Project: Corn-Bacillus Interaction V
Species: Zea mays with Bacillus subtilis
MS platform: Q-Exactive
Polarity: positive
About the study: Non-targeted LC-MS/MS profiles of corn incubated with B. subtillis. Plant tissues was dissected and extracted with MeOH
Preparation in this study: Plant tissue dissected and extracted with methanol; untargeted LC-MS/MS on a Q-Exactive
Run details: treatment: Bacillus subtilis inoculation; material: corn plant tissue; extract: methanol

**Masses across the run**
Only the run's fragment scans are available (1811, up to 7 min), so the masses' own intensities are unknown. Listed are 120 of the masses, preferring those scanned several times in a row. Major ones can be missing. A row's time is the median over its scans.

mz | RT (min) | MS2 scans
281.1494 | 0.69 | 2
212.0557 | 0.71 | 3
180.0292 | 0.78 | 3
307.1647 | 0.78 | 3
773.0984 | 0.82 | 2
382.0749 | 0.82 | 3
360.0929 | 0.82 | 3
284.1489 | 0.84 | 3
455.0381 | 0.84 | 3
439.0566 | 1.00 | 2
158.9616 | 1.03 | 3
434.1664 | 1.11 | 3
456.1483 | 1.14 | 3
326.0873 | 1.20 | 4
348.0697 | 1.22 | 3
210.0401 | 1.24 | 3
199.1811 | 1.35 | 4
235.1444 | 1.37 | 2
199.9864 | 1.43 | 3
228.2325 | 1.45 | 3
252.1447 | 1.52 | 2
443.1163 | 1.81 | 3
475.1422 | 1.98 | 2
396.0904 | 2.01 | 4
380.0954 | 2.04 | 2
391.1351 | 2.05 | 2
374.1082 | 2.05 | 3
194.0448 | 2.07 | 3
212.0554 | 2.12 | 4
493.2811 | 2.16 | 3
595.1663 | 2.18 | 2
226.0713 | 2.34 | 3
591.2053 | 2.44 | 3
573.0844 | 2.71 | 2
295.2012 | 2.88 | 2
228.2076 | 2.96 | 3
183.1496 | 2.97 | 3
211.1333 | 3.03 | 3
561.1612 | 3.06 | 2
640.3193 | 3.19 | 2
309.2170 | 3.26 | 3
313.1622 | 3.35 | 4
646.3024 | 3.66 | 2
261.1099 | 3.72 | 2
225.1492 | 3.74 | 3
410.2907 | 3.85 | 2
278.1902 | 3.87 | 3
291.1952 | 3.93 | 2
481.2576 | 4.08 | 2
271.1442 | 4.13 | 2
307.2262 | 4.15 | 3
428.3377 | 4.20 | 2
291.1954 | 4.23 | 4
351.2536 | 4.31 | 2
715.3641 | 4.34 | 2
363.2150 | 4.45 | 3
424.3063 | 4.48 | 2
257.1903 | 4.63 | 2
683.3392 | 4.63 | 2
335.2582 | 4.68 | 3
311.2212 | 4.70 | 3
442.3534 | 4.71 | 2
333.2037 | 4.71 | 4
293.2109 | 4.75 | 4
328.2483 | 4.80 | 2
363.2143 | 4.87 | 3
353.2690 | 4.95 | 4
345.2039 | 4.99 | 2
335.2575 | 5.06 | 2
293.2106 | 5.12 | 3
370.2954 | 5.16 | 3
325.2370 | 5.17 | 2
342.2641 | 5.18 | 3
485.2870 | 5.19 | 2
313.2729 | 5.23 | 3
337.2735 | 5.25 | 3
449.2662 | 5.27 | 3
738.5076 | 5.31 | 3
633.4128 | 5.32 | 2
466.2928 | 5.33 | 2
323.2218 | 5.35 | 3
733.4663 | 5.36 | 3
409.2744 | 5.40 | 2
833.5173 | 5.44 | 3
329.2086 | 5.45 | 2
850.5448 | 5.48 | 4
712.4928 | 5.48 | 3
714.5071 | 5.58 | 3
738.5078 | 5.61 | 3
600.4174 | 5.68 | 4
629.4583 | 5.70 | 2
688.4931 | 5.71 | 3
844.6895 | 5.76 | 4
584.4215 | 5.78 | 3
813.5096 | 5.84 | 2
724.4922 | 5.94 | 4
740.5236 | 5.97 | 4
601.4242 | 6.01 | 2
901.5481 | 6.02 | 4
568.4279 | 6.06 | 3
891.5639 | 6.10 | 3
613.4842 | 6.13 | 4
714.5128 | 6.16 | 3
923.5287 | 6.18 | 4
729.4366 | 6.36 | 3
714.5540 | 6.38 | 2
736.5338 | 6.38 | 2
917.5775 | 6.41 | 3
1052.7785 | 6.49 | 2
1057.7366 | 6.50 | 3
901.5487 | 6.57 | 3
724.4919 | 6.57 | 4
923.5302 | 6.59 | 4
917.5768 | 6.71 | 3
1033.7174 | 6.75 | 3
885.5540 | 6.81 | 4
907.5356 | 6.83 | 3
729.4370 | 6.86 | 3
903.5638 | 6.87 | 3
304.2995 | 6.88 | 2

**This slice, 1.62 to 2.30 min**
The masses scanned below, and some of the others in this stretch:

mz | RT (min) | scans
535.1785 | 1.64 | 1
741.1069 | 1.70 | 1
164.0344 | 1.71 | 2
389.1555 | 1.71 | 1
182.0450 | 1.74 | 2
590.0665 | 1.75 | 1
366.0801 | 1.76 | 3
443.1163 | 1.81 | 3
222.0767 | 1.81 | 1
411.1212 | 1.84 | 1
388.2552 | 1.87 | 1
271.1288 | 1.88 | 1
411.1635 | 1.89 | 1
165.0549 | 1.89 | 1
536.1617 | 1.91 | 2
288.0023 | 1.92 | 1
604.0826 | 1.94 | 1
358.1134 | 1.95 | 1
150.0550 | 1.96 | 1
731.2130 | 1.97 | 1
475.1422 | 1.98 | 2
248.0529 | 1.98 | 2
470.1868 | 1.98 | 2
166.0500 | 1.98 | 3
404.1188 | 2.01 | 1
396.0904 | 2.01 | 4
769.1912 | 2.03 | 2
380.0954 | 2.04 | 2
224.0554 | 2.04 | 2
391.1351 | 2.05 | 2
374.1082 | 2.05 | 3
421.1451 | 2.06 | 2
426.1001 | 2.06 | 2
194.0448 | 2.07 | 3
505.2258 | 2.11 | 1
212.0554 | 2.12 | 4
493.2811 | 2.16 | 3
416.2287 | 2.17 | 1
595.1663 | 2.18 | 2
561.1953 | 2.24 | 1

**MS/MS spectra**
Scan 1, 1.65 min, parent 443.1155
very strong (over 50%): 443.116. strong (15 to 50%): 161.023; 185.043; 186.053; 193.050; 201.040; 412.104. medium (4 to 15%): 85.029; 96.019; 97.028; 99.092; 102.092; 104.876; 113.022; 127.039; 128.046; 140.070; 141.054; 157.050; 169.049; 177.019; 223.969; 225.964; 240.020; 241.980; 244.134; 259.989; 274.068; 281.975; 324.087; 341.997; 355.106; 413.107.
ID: C17H24NaO12+; most likely C17H24O12 as [M+Na]+. No structure assigned. This scan alone may not settle the call.
Fragment ions:
m/z 443.116 precursor
m/z 274.068 C11H14O8+•
m/z 201.040 C8H9O6+
m/z 193.050 C10H9O4+
m/z 186.053 C8H10O5+•
m/z 185.043 C6H10NaO5+
m/z 177.019 C9H5O4+
m/z 161.023 C9H5O3+
m/z 157.050 C7H9O4+
m/z 141.054 C7H9O3+
m/z 127.039 C6H7O3+
m/z 113.022 C3H6NaO3+
m/z 97.028 C5H5O2+
m/z 85.029 C4H5O2+

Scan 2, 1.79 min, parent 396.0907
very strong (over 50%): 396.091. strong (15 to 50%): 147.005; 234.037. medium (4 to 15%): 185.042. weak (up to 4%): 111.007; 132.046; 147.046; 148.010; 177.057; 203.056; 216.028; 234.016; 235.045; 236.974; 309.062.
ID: Tentatively DIMBOA + O-Hex, COc1ccc2c(c1)OC(OC1OC(CO)C(O)C(O)C1O)C(=O)N2O or a related isomer (C15H19NO10, [M+Na]+).
Fragment ions:
m/z 396.091 precursor
m/z 235.045 C8H11O8+
m/z 234.037 C9H9NNaO5+
m/z 216.028 C9H7NNaO4+
m/z 185.042 C6H10NaO5+
m/z 147.005 C6H4NaO3+

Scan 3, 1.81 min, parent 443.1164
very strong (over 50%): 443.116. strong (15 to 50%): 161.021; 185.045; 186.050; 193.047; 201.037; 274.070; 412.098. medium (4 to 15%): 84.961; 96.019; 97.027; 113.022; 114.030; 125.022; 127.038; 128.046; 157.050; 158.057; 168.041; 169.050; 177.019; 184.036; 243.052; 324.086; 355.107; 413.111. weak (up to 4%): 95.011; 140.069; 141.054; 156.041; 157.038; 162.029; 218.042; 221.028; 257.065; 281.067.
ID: C17H24NaO12+; most likely C17H24O12 as [M+Na]+. No structure assigned.
Fragment ions:
m/z 443.116 precursor
m/z 412.098 C16H21NaO11+•
m/z 281.067 C13H13O7+
m/z 221.028 C5H10NaO8+
m/z 201.037 C6H10NaO6+
m/z 193.047 C8H10NaO4+
m/z 185.045 C8H9O5+
m/z 177.019 C9H5O4+
m/z 169.050 C8H9O4+
m/z 161.021 C7H6NaO3+
m/z 157.050 C7H9O4+
m/z 95.011 C3H4NaO2+

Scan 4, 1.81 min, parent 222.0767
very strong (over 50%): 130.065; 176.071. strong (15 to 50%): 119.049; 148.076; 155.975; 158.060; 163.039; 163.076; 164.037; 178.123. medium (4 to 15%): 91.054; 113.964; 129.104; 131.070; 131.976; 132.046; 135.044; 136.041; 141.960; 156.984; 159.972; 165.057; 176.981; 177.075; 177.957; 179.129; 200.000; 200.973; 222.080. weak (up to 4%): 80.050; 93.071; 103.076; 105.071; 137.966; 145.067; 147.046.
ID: C11H12NO4+; most likely C11H11NO4 as [M+H]+. No structure assigned.
Fragment ions:
m/z 176.071 C10H10NO2+ (CH2O2 lost)
m/z 163.076 C10H11O2+ (CHNO2 lost)
m/z 163.039 C9H7O3+ (C2H5NO lost)
m/z 158.060 C10H8NO+ (CH2O2 + H2O lost)
m/z 148.076 C9H10NO+ (C2H2O3 lost)
m/z 135.044 C8H7O2+ (C3H5NO2 lost)
m/z 130.065 C9H8N+ (C2H4O4 lost)
m/z 119.049 C8H7O+
m/z 91.054 C7H7+

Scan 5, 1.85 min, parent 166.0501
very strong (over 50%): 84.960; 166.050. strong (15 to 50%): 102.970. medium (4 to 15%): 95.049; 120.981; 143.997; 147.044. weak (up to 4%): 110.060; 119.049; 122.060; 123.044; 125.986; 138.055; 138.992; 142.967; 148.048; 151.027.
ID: Ion formula C8H8NO3+; adduct and structure open. May be an in-source fragment. Much of the strong signal is not assigned to this ion.

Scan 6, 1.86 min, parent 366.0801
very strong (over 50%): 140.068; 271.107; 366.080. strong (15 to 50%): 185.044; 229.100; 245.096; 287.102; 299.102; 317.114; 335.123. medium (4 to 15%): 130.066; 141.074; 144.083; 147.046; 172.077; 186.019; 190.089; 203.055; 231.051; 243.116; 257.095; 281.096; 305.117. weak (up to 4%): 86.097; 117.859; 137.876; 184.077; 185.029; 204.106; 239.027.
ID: Ion formula C14H17NNaO9+; adduct and structure open. This scan alone may not settle the call.

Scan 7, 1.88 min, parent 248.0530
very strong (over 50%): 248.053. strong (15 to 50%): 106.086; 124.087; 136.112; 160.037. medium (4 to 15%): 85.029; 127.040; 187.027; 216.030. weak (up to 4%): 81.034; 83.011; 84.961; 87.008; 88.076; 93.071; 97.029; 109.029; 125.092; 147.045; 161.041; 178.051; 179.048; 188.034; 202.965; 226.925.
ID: Ion formula C10H11NNaO5+; adduct and structure open. This ion alone may not settle the call.

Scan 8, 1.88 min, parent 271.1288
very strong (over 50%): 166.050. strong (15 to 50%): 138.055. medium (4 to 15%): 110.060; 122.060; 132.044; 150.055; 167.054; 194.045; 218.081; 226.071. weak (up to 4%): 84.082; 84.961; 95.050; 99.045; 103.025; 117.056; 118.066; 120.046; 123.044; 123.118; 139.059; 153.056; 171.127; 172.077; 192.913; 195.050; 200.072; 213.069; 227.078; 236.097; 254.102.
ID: Ion formula probably C12H19N2O5+.
Chance of each structure for C12H15NO5 [M+NH4]+:
CCOC1Oc2cc(OC)ccc2N(OC)C1=O (in silico) 0.11
something else 0.89
Fragment ions:
m/z 226.071 C10H12NO5+ (C2H7N lost)
m/z 218.081 C12H12NO3+ (2 H2O + NH3 lost)
m/z 194.045 C9H8NO4+
m/z 166.050 C8H8NO3+
m/z 150.055 C8H8NO2+
m/z 138.055 C7H8NO2+
m/z 132.044 C8H6NO+
m/z 122.060 C7H8NO+
m/z 110.060 C6H8NO+

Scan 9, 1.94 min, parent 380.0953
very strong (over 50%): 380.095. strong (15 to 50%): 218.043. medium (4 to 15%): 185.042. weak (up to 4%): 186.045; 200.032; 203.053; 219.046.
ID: [M+Na]+ of C15H19NO9; probably HMBOA + O-Hex, COc1ccc2c(c1)OC(OC1OC(CO)C(O)C(O)C1O)C(=O)N2 or a near isomer.
Fragment ions:
m/z 380.095 precursor
m/z 218.043 C9H9NNaO4+
m/z 200.032 C9H7NNaO3+
m/z 185.042 C6H10NaO5+

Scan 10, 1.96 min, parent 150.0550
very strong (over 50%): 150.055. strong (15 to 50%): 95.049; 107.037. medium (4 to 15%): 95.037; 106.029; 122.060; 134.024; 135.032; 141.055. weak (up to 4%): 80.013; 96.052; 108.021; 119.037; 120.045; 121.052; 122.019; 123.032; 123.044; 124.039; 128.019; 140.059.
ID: Ion formula C8H8NO2+; adduct and structure open.
Fragment ions:
m/z 150.055 precursor
m/z 135.032 C7H5NO2+•
m/z 134.024 C7H4NO2+ (CH4 lost)
m/z 124.039 C6H6NO2+ (C2H2 lost)
m/z 123.044 C7H7O2+ (HCN lost)
m/z 122.060 C7H8NO+ (CO lost)
m/z 119.037 C7H5NO+•
m/z 107.037 C6H5NO+•
m/z 106.029 C6H4NO+ (C2H4O lost)
m/z 95.049 C6H7O+ (C2HNO lost)
m/z 95.037 C5H5NO+•

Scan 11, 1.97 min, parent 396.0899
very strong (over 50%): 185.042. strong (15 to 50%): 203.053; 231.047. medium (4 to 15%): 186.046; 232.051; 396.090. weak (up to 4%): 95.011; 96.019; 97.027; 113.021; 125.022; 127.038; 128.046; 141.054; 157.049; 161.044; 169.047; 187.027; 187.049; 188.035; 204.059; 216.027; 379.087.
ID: [M+Na]+ of C15H19NO10; probably DIMBOA + O-Hex, COc1ccc2c(c1)OC(OC1OC(CO)C(O)C(O)C1O)C(=O)N2O or a near isomer.
Fragment ions:
m/z 396.090 precursor
m/z 231.047 C7H12NaO7+
m/z 203.053 C6H12NaO6+
m/z 185.042 C6H10NaO5+

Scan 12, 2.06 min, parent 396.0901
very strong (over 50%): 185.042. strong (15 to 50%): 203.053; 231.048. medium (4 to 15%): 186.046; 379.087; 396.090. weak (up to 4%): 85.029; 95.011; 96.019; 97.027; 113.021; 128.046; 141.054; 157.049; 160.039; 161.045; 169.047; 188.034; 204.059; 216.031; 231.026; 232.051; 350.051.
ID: [M+Na]+ of C15H19NO10; probably DIMBOA + O-Hex, COc1ccc2c(c1)OC(OC1OC(CO)C(O)C(O)C1O)C(=O)N2O or a near isomer.
Fragment ions:
m/z 396.090 precursor
m/z 231.048 C7H12NaO7+
m/z 203.053 C6H12NaO6+
m/z 185.042 C6H10NaO5+

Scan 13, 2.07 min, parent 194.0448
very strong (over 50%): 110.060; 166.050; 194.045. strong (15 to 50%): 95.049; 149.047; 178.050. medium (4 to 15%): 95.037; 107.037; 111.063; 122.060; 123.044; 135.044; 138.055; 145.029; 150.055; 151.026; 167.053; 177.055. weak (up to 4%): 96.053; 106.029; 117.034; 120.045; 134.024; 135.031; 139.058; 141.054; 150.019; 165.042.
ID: Ion formula C9H8NO4+; adduct and structure open.
Fragment ions:
m/z 194.045 precursor
m/z 166.050 C8H8NO3+ (CO lost)
m/z 150.055 C8H8NO2+ (CO2 lost)
m/z 149.047 C8H7NO2+•
m/z 138.055 C7H8NO2+ (C2O2 lost)
m/z 135.044 C8H7O2+ (CHNO2 lost)
m/z 123.044 C7H7O2+ (C2HNO2 lost)
m/z 122.060 C7H8NO+ (C2O3 lost)
m/z 110.060 C6H8NO+ (C3O3 lost)
m/z 95.049 C6H7O+ (C3HNO3 lost)

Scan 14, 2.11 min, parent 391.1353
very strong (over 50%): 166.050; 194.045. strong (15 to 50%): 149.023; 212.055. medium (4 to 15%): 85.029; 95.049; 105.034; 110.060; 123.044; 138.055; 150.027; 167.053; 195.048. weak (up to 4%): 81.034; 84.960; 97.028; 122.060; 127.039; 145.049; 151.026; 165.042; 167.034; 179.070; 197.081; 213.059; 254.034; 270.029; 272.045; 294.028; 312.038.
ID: Comes out with scan 11, and together they fit one molecule, C15H19NO10, as [M+Na]+ there and [M+NH4]+ here. [M+NH4]+ of C15H19NO10; probably DIMBOA + O-Hex, COc1ccc2c(c1)OC(OC1OC(CO)C(O)C(O)C1O)C(=O)N2O or a near isomer. Likely class: Organooxygen compounds.
Fragment ions:
m/z 212.055 C9H10NO5+
m/z 194.045 C9H8NO4+
m/z 166.050 C8H8NO3+
m/z 149.023 C8H5O3+
m/z 138.055 C7H8NO2+
m/z 123.044 C7H7O2+
m/z 110.060 C6H8NO+
m/z 105.034 C7H5O+
m/z 95.049 C6H7O+
m/z 85.029 C4H5O2+

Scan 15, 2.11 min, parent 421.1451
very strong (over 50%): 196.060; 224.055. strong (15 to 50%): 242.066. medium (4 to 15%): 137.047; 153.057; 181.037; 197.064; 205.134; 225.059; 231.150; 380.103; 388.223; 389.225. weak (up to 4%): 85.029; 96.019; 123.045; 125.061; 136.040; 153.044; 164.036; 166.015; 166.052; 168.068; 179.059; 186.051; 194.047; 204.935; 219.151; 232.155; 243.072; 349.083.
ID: [M+NH4]+ of C16H21NO11; probably COc1ccc2c(c1OC)OC(OC1OC(CO)C(O)C(O)C1O)C(=O)N2O or a near isomer.
Fragment ions:
m/z 242.066 C10H12NO6+
m/z 231.150 C14H19N2O+
m/z 224.055 C10H10NO5+
m/z 205.134 C12H17N2O+
m/z 196.060 C9H10NO4+
m/z 181.037 C8H7NO4+•

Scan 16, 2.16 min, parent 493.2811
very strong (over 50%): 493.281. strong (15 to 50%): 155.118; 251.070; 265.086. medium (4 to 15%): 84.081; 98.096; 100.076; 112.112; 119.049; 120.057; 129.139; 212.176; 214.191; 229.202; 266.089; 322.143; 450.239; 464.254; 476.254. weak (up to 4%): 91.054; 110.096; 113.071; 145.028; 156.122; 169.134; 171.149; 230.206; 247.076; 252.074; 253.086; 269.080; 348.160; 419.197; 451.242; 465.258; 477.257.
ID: Tentatively O=C1C2c3cc(ccc3OC2c2ccc(O)cc2)C2CC(O)=NCCCN1CCCCNCCCN2 or a related isomer (C28H36N4O4, [M+H]+). Likely class: 2-arylbenzofuran flavonoids.
Chance of each structure for C28H36N4O4 [M+H]+:
O=C1C2c3cc(ccc3OC2c2ccc(O)cc2)C2CC(O)=NCCCN1CCCCNCCCN2 0.35
O=C1CC2NCCCNCCCCN(CCCN1)C(=O)C=Cc1ccc(O)c(c1)Oc1ccc2cc1 0.12
O=C1CC2NCCCNCCCCN(CCCN1)C(=O)C1c3c(cccc32)OC1c1ccc(O)cc1 0.11
O=C1CC2NCCCCNCCCN(CCCN1)C(=O)C1c3cc2ccc3OC1c1ccc(O)cc1 0.06
something else 0.36
Fragment ions:
m/z 493.281 precursor
m/z 476.254 C28H34N3O4+ (NH3 lost)
m/z 464.254 C27H34N3O4+ (CH3N lost)
m/z 450.239 C26H32N3O4+ (C2H5N lost)
m/z 419.197 C25H27N2O4+ (C3H10N2 lost)
m/z 348.160 C22H22NO3+
m/z 322.143 C20H20NO3+
m/z 269.080 C16H13O4+
m/z 265.086 C17H13O3+
m/z 253.086 C16H13O3+
m/z 251.070 C16H11O3+
m/z 247.076 C17H11O2+
m/z 229.202 C11H25N4O+
m/z 214.191 C11H24N3O+
m/z 212.176 C11H22N3O+
m/z 169.134 C9H17N2O+
m/z 155.118 C8H15N2O+
m/z 129.139 C7H17N2+
m/z 120.057 C8H8O+•
m/z 119.049 C8H7O+
m/z 113.071 C5H9N2O+
m/z 112.112 C7H14N+
m/z 110.096 C7H12N+
m/z 100.076 C5H10NO+
m/z 98.096 C6H12N+
m/z 91.054 C7H7+
m/z 84.081 C5H10N+

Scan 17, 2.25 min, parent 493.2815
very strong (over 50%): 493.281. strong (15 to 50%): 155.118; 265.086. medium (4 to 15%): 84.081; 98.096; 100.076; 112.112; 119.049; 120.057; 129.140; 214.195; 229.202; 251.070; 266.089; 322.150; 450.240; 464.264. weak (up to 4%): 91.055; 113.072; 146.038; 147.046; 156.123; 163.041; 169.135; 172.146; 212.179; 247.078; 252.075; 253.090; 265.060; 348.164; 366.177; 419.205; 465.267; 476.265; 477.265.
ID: C28H37N4O4+; most likely C28H36N4O4 as [M+H]+. No structure assigned.
Chance of each structure for C28H36N4O4 [M+H]+:
O=C1C2c3cc(ccc3OC2c2ccc(O)cc2)C2CC(O)=NCCCN1CCCCNCCCN2 0.27
O=C1CC2NCCCNCCCCN(CCCN1)C(=O)C=Cc1ccc(O)c(c1)Oc1ccc2cc1 0.15
O=C1CC2NCCCNCCCCN(CCCN1)C(=O)C1c3c(cccc32)OC1c1ccc(O)cc1 0.14
something else 0.44
Fragment ions:
m/z 493.281 precursor
m/z 450.240 C26H32N3O4+ (C2H5N lost)
m/z 265.086 C17H13O3+
m/z 265.060 C15H9N2O3+
m/z 251.070 C16H11O3+
m/z 229.202 C11H25N4O+
m/z 155.118 C8H15N2O+
m/z 120.057 C8H8O+•
m/z 119.049 C8H7O+
m/z 112.112 C7H14N+
m/z 100.076 C5H10NO+
m/z 98.096 C6H12N+
m/z 84.081 C5H10N+

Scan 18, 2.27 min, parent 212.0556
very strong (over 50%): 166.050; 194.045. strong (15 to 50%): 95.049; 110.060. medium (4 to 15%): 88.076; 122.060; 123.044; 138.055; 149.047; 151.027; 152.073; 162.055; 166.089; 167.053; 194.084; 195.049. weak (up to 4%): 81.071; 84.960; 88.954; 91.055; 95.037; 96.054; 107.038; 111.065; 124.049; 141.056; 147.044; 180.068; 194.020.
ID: [M+H]+ of C9H9NO5, probably DIMBOA, COc1ccc2c(c1)OC(O)C(=O)N2O.
Chance of each structure for C9H9NO5 [M+H]+:
DIMBOA, COc1ccc2c(c1)OC(O)C(=O)N2O 0.78
something else 0.22
Fragment ions:
m/z 194.045 C9H8NO4+ (H2O lost)
m/z 166.050 C8H8NO3+ (CH2O2 lost)
m/z 138.055 C7H8NO2+ (C2H2O3 lost)
m/z 123.044 C7H7O2+ (C2H3NO3 lost)
m/z 122.060 C7H8NO+ (C2H2O4 lost)
m/z 110.060 C6H8NO+
m/z 95.049 C6H7O+

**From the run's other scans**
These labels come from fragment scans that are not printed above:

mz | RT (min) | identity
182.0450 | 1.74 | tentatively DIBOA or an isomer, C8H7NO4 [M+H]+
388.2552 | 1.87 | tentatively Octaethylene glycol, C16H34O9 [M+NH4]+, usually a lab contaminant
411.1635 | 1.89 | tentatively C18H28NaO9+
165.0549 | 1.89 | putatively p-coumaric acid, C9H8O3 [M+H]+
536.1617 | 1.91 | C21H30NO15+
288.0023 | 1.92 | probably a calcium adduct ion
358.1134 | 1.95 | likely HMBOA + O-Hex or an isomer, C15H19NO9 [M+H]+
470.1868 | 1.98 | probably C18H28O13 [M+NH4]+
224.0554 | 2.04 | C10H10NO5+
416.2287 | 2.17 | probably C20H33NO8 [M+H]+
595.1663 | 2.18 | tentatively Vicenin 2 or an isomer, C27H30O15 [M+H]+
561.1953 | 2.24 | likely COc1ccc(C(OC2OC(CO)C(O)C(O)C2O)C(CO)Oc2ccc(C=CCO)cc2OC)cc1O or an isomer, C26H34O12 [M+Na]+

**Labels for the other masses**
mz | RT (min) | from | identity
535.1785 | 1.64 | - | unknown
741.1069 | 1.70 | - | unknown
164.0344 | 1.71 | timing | probably [M+H-H2O]+ of the molecule that gives 182.0450 (tentatively DIBOA or an isomer)
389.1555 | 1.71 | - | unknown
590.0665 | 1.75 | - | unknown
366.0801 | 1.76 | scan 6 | probably C14H17NNaO9+
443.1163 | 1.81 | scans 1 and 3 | probably C17H24O12 [M+Na]+
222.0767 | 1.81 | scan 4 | probably C11H11NO4 [M+H]+
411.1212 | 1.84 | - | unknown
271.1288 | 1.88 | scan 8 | tentatively C12H19N2O5+
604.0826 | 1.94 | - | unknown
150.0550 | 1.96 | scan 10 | C8H8NO2+
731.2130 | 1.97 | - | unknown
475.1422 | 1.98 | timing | probably [M+Na]+ of the molecule that gives 470.1868 (C18H28O13)
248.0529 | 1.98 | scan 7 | probably C10H11NNaO5+
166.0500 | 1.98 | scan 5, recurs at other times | probably C8H8NO3+ (the spectrum may be mixed) (perhaps background, or a peak's tail)
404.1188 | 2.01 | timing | probably [M+H]+ of the molecule that gives 421.1451 (C16H21NO11)
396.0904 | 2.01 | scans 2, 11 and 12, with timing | probably [M+Na]+ of the molecule that gives 391.1351 (likely DIMBOA + O-Hex or an isomer)
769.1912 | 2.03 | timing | probably [2M+Na]+ of the molecule that gives 391.1351 (likely DIMBOA + O-Hex or an isomer)
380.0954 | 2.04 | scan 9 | likely HMBOA + O-Hex or an isomer, C15H19NO9 [M+Na]+
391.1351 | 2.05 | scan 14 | likely DIMBOA + O-Hex or an isomer, C15H19NO10 [M+NH4]+
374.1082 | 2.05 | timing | probably [M+H]+ of the molecule that gives 391.1351 (likely DIMBOA + O-Hex or an isomer)
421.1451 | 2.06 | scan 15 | likely COc1ccc2c(c1OC)OC(OC1OC(CO)C(O)C(O)C1O)C(=O)N2O or an isomer, C16H21NO11 [M+NH4]+
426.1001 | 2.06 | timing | probably [M+Na]+ of the molecule that gives 421.1451 (C16H21NO11)
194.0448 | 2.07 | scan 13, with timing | probably [M+H-H2O]+ of the molecule that gives 212.0554 (likely DIMBOA)
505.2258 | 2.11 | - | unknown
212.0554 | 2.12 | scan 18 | likely DIMBOA, C9H9NO5 [M+H]+
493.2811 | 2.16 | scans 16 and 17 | tentatively O=C1C2c3cc(ccc3OC2c2ccc(O)cc2)C2CC(O)=NCCCN1CCCCNCCCN2 or an isomer, C28H36N4O4 [M+H]+

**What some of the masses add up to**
- At 1.74 min, 2 masses probably come from one molecule, tentatively DIBOA or an isomer (C8H7NO4): 182.0450 [M+H]+ and 164.0344 [M+H-H2O]+.
- At 1.98 min, 2 masses probably come from one molecule, C18H28O13: 470.1868 [M+NH4]+ and 475.1422 [M+Na]+.
- At 2.05 min, 4 masses probably come from one molecule, likely DIMBOA + O-Hex or an isomer (C15H19NO10): 391.1351 [M+NH4]+, 374.1082 [M+H]+, 396.0904 [M+Na]+ and 769.1912 [2M+Na]+.
- At 2.06 min, 3 masses probably come from one molecule, likely COc1ccc2c(c1OC)OC(OC1OC(CO)C(O)C(O)C1O)C(=O)N2O or an isomer (C16H21NO11): 421.1451 [M+NH4]+, 404.1188 [M+H]+ and 426.1001 [M+Na]+.
- At 2.12 min, 2 masses probably come from one molecule, likely DIMBOA (C9H9NO5): 212.0554 [M+H]+ and 194.0448 [M+H-H2O]+.